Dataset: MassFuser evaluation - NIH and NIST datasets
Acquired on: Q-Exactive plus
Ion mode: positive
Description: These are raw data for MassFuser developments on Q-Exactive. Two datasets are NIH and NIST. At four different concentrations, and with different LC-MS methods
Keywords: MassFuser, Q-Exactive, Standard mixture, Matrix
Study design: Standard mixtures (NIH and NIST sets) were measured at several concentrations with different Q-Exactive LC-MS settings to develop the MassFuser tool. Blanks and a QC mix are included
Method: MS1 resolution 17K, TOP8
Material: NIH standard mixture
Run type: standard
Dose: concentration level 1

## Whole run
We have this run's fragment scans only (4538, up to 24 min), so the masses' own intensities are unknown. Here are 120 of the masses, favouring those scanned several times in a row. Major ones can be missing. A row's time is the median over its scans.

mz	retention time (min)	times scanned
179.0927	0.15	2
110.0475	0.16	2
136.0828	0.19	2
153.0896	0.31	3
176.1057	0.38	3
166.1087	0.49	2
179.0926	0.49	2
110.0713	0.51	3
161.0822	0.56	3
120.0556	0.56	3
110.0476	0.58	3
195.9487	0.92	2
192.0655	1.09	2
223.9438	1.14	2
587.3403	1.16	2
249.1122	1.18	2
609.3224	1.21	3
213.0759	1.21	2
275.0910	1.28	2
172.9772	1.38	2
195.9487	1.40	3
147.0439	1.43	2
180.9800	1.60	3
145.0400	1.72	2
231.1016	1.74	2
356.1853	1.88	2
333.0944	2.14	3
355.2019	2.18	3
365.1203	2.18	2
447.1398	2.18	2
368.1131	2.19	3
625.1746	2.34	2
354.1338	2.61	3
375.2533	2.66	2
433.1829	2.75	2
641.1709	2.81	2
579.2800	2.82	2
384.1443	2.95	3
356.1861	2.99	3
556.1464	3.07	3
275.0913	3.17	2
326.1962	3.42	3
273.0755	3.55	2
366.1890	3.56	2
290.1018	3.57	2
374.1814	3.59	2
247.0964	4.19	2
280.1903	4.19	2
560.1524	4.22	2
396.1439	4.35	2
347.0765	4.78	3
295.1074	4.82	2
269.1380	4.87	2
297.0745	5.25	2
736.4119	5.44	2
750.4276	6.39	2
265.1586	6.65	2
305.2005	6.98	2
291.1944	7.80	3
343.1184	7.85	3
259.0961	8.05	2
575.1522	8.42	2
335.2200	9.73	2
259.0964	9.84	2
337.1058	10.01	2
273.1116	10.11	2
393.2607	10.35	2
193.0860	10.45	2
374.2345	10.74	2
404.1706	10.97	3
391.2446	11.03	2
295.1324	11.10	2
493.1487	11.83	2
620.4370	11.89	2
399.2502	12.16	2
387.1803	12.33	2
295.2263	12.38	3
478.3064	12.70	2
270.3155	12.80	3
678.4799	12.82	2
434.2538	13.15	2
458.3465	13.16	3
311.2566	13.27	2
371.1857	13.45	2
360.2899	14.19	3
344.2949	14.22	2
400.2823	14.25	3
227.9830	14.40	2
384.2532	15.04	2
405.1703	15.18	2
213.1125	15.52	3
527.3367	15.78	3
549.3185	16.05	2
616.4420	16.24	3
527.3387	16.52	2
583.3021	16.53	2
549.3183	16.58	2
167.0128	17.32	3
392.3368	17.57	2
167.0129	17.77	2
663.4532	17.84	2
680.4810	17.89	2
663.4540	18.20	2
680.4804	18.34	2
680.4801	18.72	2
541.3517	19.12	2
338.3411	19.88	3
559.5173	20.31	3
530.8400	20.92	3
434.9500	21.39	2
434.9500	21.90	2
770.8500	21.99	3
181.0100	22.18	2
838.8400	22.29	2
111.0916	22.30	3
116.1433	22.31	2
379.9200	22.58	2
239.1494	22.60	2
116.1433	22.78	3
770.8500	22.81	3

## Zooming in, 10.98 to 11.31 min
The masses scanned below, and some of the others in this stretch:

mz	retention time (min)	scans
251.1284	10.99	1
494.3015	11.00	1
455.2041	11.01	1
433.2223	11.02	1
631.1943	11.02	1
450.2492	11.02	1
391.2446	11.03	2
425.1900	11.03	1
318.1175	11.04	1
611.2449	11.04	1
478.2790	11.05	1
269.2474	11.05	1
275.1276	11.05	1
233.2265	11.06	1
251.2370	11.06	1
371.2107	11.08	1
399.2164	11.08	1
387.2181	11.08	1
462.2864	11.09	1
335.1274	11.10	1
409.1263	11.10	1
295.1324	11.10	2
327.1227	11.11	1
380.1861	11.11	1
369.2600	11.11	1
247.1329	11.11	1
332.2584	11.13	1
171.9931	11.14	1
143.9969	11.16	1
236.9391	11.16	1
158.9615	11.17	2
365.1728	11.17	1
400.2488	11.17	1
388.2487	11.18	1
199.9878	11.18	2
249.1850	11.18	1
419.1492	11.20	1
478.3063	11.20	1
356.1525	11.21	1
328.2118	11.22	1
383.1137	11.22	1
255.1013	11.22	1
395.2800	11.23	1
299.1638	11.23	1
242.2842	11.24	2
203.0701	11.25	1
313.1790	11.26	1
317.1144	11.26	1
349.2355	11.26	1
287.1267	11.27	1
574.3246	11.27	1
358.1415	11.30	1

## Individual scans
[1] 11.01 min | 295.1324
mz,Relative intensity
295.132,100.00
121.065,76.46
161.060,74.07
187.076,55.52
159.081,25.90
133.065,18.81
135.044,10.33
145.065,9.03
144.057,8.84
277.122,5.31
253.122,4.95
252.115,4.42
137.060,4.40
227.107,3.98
[M+H]+ of 1,5-bis(4-methoxyphenyl)penta-1,4-dien-3-one (C19H18O3); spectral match. COc1ccc(C=CC(=O)C=Cc2ccc(OC)cc2)cc1.
Peak assignments: 121.065 C8H9O+ loss of C11H10O2; 133.065 C9H9O+ from *C=Cc1ccc(OC)cc1; 135.044 C8H7O2+ loss of C11H12O; 137.060 C8H9O2+ loss of C11H10O; 144.057 C10H8O+•; 145.065 C10H9O+ loss of C9H10O2; 159.081 C11H11O+ loss of C8H8O2; 161.060 C10H9O2+ from *C(=O)C=Cc1ccc(OC)cc1; 187.076 C12H11O2+ from *C=CC(=O)C=Cc1ccc(OC)cc1; 227.107 C15H15O2+ loss of C4H4O; 253.122 C17H17O2+ loss of C2H2O; 277.122 C19H17O2+ loss of H2O; 295.132 C19H19O3+ (precursor)

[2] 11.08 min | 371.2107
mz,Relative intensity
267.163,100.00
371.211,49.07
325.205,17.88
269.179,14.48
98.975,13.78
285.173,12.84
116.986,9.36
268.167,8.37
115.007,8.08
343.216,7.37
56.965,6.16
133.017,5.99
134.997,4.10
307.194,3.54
Neutral losses: CH2O2 to 325.205. Tentative formulas, best first: C17H31N4O3S+ 0.26; C16H37O5P2+ 0.14.

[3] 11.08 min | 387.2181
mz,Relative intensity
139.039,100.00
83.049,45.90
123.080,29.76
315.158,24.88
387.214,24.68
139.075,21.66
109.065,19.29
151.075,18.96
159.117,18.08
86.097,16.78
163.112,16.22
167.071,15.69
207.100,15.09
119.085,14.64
Fragments with one fitting formula: 163.112 C11H15O+, 159.117 C12H15+, 139.039 C7H7O3+, 123.080 C8H11O+, 119.085 C9H11+, 109.065 C7H9O+, 86.097 C5H12N+, 83.049 C5H7O+.

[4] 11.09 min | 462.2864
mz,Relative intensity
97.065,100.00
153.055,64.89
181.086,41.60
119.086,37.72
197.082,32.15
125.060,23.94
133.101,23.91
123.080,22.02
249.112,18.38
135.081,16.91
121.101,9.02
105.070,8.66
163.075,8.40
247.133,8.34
Fragments with one fitting formula: 153.055 C8H9O3+, 135.081 C9H11O+, 133.101 C10H13+, 125.060 C7H9O2+, 121.101 C9H13+, 119.086 C9H11+, 105.070 C8H9+, 97.065 C6H9O+. Tentative formulas, best first: C26H40NO6+ 0.38.

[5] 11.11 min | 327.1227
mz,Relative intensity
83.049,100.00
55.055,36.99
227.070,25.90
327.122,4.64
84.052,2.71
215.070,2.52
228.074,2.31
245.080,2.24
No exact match. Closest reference: (8,8-dimethyl-2,10-dioxo-9H-pyrano[2,3-f]chromen-9-yl) (Z)-2-methylbut-2-enoate, CC=C(C)C(=O)OC1C(=O)c2c(ccc3ccc(=O)oc23)OC1(C)C ([M+H]+ 343.1176), shifted by -15.9949 (-O). 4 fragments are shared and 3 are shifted. Ion C19H19O5+, neutral C19H18O5. Most simply one oxygen fewer (a deoxy form), position undetermined.
Peak assignments: 55.055 C4H7+; 83.049 C5H7O+; 215.070 C13H11O3+ loss of C6H8O2; 227.070 C14H11O3+ loss of C5H8O2; 245.080 C14H13O4+ loss of C5H6O; 327.122 C19H19O5+ (precursor)

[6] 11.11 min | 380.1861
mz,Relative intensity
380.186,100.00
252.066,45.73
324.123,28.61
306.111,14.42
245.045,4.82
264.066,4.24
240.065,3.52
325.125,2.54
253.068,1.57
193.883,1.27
C23H26NO4+; most likely C23H25NO4 as [M+H]+. No structure assigned.
Peak assignments: 240.065 C14H10NO3+ loss of C9H16O; 252.066 C15H10NO3+ loss of C8H16O; 264.066 C16H10NO3+ loss of C7H16O; 324.123 C19H18NO4+ loss of C4H8; 380.186 C23H26NO4+ (precursor)

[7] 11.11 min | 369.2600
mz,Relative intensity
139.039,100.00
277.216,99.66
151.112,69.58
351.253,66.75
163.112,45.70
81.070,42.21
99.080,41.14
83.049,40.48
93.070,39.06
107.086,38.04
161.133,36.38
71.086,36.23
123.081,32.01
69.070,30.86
Tentative composition C19H38NaO5+. This ion alone may not settle the call.
Peak assignments: 69.070 C5H9+; 71.086 C5H11+; 81.070 C6H9+; 83.049 C5H7O+; 93.070 C7H9+; 99.080 C6H11O+; 107.086 C8H11+; 123.081 C8H11O+; 151.112 C10H15O+; 161.133 C12H17+; 163.112 C11H15O+; 277.216 C18H29O2+

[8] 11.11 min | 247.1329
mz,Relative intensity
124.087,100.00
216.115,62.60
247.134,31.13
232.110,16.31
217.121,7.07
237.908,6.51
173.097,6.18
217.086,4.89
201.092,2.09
The ion is C15H19O3+.

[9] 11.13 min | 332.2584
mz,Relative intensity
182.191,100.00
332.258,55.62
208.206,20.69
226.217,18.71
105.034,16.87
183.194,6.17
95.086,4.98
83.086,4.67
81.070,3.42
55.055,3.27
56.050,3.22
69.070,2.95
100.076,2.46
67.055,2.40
The ion is C21H34NO2+.
Peak assignments: 83.086 C6H11+; 95.086 C7H11+; 105.034 C7H5O+; 182.191 C12H24N+ loss of C9H10O2; 208.206 C14H26N+ loss of C7H8O2; 226.217 C14H28NO+ loss of C7H6O; 332.258 C21H34NO2+ (precursor)

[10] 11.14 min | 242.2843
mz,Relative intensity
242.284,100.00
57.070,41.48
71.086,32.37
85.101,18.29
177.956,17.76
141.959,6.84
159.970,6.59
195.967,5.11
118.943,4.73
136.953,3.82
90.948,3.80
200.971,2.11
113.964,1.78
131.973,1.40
The ion is C16H36N+. Likely class: Organonitrogen compounds.
Peak assignments: 57.070 C4H9+ loss of C12H27N; 71.086 C5H11+ loss of C11H25N; 85.101 C6H13+ loss of C10H23N; 242.284 C16H36N+ (precursor)

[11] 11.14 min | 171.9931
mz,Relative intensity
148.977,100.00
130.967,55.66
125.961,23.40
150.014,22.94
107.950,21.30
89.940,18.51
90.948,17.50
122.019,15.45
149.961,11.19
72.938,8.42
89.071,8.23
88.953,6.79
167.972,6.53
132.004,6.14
Reads as inorganic or metal-containing ion.

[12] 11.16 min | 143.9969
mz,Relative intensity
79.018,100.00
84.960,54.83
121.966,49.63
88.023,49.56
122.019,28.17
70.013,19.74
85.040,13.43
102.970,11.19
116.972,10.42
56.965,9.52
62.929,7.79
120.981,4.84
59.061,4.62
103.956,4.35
Fragments with one fitting formula: 79.018 C5H3O+.

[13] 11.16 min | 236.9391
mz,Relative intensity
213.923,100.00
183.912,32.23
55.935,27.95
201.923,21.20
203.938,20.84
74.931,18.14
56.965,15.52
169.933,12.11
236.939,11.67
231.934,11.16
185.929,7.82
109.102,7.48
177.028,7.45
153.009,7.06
Reads as inorganic or metal-containing ion.

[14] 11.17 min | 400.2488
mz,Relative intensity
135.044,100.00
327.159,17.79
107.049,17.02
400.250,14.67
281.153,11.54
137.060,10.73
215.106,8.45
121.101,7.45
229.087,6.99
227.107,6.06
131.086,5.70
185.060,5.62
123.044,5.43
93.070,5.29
The ion is C24H34NO4+.
Peak assignments: 93.070 C7H9+; 107.049 C7H7O+; 121.101 C9H13+; 123.044 C7H7O2+; 131.086 C10H11+; 135.044 C8H7O2+; 137.060 C8H9O2+; 185.060 C12H9O2+; 215.106 C14H15O2+ loss of C10H19NO2; 227.107 C15H15O2+ loss of C9H19NO2; 229.087 C14H13O3+ loss of C10H21NO; 281.153 C19H21O2+ loss of C5H13NO2; 327.159 C20H23O4+ loss of C4H11N; 400.250 C24H34NO4+ (precursor)

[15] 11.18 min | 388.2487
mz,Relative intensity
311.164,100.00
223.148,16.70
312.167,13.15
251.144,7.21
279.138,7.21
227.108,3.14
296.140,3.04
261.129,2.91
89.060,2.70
Tentative composition C23H34NO4+. This ion alone may not settle the call.
Peak assignments: 223.148 C17H19+ loss of C6H15NO4; 311.164 C20H23O3+

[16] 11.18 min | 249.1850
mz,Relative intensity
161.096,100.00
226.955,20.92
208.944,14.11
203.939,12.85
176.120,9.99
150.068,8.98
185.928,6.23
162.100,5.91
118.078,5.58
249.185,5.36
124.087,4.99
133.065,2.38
Tentative composition C16H25O2+.
Peak assignments: 161.096 C11H13O+ loss of C5H12O; 249.185 C16H25O2+ (precursor)

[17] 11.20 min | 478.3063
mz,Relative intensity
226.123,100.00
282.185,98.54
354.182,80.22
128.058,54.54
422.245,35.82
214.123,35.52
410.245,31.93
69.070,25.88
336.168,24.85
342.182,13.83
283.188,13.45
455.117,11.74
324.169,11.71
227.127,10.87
C29H40N3O3+; most likely C29H39N3O3 as [M+H]+. No structure assigned.
Peak assignments: 69.070 C5H9+; 214.123 C14H16NO+; 226.123 C15H16NO+; 282.185 C19H24NO+ loss of C10H16N2O2; 342.182 C19H24N3O3+ loss of C10H16; 354.182 C20H24N3O3+ loss of C9H16; 410.245 C24H32N3O3+ loss of C5H8; 422.245 C25H32N3O3+ loss of C4H8

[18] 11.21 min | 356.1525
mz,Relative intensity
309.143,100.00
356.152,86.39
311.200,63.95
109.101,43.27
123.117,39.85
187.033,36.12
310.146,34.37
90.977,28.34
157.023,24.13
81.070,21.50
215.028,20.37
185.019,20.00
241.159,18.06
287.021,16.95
Fragments with one fitting formula: 123.117 C9H15+, 109.101 C8H13+, 81.070 C6H9+.

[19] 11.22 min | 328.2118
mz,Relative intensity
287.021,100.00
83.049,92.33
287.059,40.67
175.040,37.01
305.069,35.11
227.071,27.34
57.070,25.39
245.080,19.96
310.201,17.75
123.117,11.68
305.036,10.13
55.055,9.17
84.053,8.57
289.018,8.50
Tentative composition C17H30NO5+. Much of the strong signal is not assigned to this ion.

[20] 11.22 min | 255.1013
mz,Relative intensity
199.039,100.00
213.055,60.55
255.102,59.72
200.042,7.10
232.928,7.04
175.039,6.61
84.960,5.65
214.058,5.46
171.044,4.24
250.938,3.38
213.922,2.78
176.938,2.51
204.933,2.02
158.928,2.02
Likely 3-(alpha,alpha-dimethylallyl)psoralen, C=CC(C)(C)c1cc2cc3ccoc3cc2oc1=O or a close isomer (C16H14O3, [M+H]+).
Candidates for C16H14O3 [M+H]+, with the chance of each: 3-(alpha,alpha-dimethylallyl)psoralen, C=CC(C)(C)c1cc2cc3ccoc3cc2oc1=O 49%; something else 51%
Peak assignments: 171.044 C11H7O2+ loss of C5H8O; 175.039 C10H7O3+ loss of C6H8; 199.039 C12H7O3+ loss of C4H8; 213.055 C13H9O3+ loss of C3H6; 255.102 C16H15O3+ (precursor)

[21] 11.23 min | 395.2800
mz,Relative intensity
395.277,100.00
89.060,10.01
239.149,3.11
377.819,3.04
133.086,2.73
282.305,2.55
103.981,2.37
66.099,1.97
Tentative composition C23H39O5+.

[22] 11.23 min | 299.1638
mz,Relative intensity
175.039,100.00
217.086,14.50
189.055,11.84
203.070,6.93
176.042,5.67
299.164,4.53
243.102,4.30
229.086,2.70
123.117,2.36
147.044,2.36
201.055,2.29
The ion is C19H23O3+. Likely class: Prenol lipids.
Peak assignments: 175.039 C10H7O3+ loss of C9H16; 189.055 C11H9O3+ loss of C8H14; 203.070 C12H11O3+ loss of C7H12; 217.086 C13H13O3+ loss of C6H10; 243.102 C15H15O3+ loss of C4H8; 299.164 C19H23O3+ (precursor)

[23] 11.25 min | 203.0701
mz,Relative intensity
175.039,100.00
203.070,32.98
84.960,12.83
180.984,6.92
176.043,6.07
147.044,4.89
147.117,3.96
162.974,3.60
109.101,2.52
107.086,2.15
Tentative composition C12H11O3+.
Peak assignments: 147.044 C9H7O2+ loss of C3H4O; 175.039 C10H7O3+ loss of C2H4; 203.070 C12H11O3+ (precursor)

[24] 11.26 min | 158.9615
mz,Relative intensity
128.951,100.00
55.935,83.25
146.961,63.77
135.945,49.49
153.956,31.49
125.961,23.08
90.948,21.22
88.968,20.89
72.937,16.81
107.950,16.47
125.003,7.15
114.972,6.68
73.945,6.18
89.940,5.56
Reads as salt cluster ion.

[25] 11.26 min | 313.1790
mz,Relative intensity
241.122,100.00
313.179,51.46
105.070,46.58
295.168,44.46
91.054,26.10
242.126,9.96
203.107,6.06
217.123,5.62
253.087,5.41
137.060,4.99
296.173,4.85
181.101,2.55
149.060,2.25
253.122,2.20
The ion is C20H25O3+.
Peak assignments: 91.054 C7H7+; 105.070 C8H9+; 137.060 C8H9O2+ loss of C12H16O; 203.107 C13H15O2+ loss of C7H10O; 217.123 C14H17O2+ loss of C6H8O; 241.122 C16H17O2+ loss of C4H8O; 295.168 C20H23O2+ loss of H2O; 313.179 C20H25O3+ (precursor)

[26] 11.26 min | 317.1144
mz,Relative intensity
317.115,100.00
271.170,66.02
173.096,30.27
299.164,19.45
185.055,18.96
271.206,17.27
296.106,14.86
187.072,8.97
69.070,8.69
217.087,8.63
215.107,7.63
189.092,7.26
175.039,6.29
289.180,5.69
The ion is C19H18NaO3+. This ion alone may not settle the call.

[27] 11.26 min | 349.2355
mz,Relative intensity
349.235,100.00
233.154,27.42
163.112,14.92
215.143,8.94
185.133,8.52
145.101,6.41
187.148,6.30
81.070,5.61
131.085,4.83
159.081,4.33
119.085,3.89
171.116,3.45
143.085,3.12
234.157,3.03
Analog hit: [4,5-dihydroxy-3,4-bis(hydroxymethyl)-4a,8,8-trimethyl-5,6,7,8a-tetrahydro-1H-naphthalen-1-yl] hexanoate | CCCCCC(=O)OC1C=C(CO)C(O)(CO)C2(C)C(O)CCC(C)(C)C12 | [M+Na]+ | delta -58.0055 | -C2H2O2. (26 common, 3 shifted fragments) Ion C19H34NaO4+, neutral C19H34O4. The scaffold is a hypothesis.
Peak assignments: 81.070 C6H9+; 119.085 C9H11+; 131.085 C10H11+; 143.085 C11H11+; 145.101 C11H13+; 159.081 C11H11O+; 171.116 C13H15+; 185.133 C14H17+; 187.148 C14H19+; 349.235 C19H34NaO4+ (precursor)

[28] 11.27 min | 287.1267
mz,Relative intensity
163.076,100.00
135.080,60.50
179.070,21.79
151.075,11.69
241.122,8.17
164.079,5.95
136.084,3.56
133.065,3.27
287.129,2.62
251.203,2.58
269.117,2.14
C17H19O4+; most likely C17H18O4 as [M+H]+. No structure assigned.
Candidates for C17H18O4 [M+H]+, with the chance of each: COc1ccc(C(C)C(=O)c2ccc(OC)cc2O)cc1 49%; something else 51%
Peak assignments: 135.080 C9H11O+ loss of C8H8O3; 151.075 C9H11O2+ loss of C8H8O2; 163.076 C10H11O2+ loss of C7H8O2; 179.070 C10H11O3+ loss of C7H8O; 241.122 C16H17O2+ loss of CH2O2; 287.129 C17H19O4+ (precursor)

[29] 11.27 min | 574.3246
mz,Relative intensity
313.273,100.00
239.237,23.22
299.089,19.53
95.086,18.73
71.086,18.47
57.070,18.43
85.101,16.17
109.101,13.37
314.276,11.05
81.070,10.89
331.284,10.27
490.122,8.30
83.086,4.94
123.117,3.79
A weak lead: SQMG 16:0, C25H48O11S, [M+NH4]+.
Peak assignments: 57.070 C4H9+; 71.086 C5H11+; 81.070 C6H9+; 83.086 C6H11+; 85.101 C6H13+; 95.086 C7H11+; 109.101 C8H13+; 239.237 C16H31O+; 313.273 C19H37O3+; 331.284 C19H39O4+

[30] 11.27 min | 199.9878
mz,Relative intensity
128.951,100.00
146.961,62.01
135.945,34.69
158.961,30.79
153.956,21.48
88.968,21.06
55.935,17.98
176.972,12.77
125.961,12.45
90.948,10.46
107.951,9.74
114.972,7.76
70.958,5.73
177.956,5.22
Reads as inorganic or metal-containing ion.

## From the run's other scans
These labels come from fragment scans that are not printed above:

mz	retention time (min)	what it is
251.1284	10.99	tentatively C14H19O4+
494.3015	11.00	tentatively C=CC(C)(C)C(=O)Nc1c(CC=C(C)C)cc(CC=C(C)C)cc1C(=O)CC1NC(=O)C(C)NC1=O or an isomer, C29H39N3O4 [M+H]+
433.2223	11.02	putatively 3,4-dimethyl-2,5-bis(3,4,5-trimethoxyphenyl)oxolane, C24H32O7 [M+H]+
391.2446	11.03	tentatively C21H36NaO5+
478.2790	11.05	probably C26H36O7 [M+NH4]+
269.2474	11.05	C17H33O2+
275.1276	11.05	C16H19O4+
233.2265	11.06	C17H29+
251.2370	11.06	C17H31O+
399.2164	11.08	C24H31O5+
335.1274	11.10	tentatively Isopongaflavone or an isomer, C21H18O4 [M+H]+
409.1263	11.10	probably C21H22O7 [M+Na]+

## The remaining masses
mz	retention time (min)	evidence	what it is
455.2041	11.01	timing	probably [M+Na]+ of the molecule that gives 433.2223 (C24H32O7)
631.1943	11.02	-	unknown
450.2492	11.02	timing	probably [M+NH4]+ of the molecule that gives 433.2223 (C24H32O7)
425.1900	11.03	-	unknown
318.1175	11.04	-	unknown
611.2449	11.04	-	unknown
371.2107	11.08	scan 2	unknown
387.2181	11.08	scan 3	unknown
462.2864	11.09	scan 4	unknown
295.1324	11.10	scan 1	putatively 1,5-bis(4-methoxyphenyl)penta-1,4-dien-3-one, C19H18O3 [M+H]+
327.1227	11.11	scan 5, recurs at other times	probably C19H18O5 [M+H]+ (perhaps background, or a peak's tail)
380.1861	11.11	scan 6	probably C23H25NO4 [M+H]+
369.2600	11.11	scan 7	tentatively C19H38NaO5+
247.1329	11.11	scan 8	probably C15H19O3+
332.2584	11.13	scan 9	C21H34NO2+
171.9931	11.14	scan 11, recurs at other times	probably an inorganic or metal-containing ion (perhaps background, or a peak's tail)
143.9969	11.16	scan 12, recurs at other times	unknown (perhaps background, or a peak's tail)
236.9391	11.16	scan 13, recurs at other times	probably an inorganic or metal-containing ion (perhaps background, or a peak's tail)
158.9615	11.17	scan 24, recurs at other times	probably a salt cluster ion (perhaps background, or a peak's tail)
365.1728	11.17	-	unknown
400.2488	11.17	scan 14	C24H34NO4+
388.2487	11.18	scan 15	tentatively C23H34NO4+
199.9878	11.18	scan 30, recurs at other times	probably an inorganic or metal-containing ion (perhaps background, or a peak's tail)
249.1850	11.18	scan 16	tentatively C16H25O2+
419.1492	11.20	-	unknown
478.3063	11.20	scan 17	probably C29H39N3O3 [M+H]+
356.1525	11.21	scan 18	unknown
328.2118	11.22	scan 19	tentatively C17H30NO5+ (the spectrum may be mixed)
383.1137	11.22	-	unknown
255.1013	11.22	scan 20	likely 3-(alpha,alpha-dimethylallyl)psoralen or an isomer, C16H14O3 [M+H]+
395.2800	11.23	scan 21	tentatively C23H39O5+
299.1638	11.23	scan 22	C19H23O3+
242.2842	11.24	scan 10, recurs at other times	C16H36N+ (perhaps background, or a peak's tail)
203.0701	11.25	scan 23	tentatively C12H11O3+
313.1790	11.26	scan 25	C20H25O3+
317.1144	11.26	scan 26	probably C19H18NaO3+
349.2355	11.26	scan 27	probably C19H34O4 [M+Na]+
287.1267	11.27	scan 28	probably C17H18O4 [M+H]+
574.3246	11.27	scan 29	tentatively SQMG 16:0, C25H48O11S [M+NH4]+
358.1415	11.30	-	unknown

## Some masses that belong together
- At 11.02 min, 3 masses probably come from one molecule, putatively 3,4-dimethyl-2,5-bis(3,4,5-trimethoxyphenyl)oxolane (C24H32O7): 433.2223 [M+H]+, 455.2041 [M+Na]+ and 450.2492 [M+NH4]+.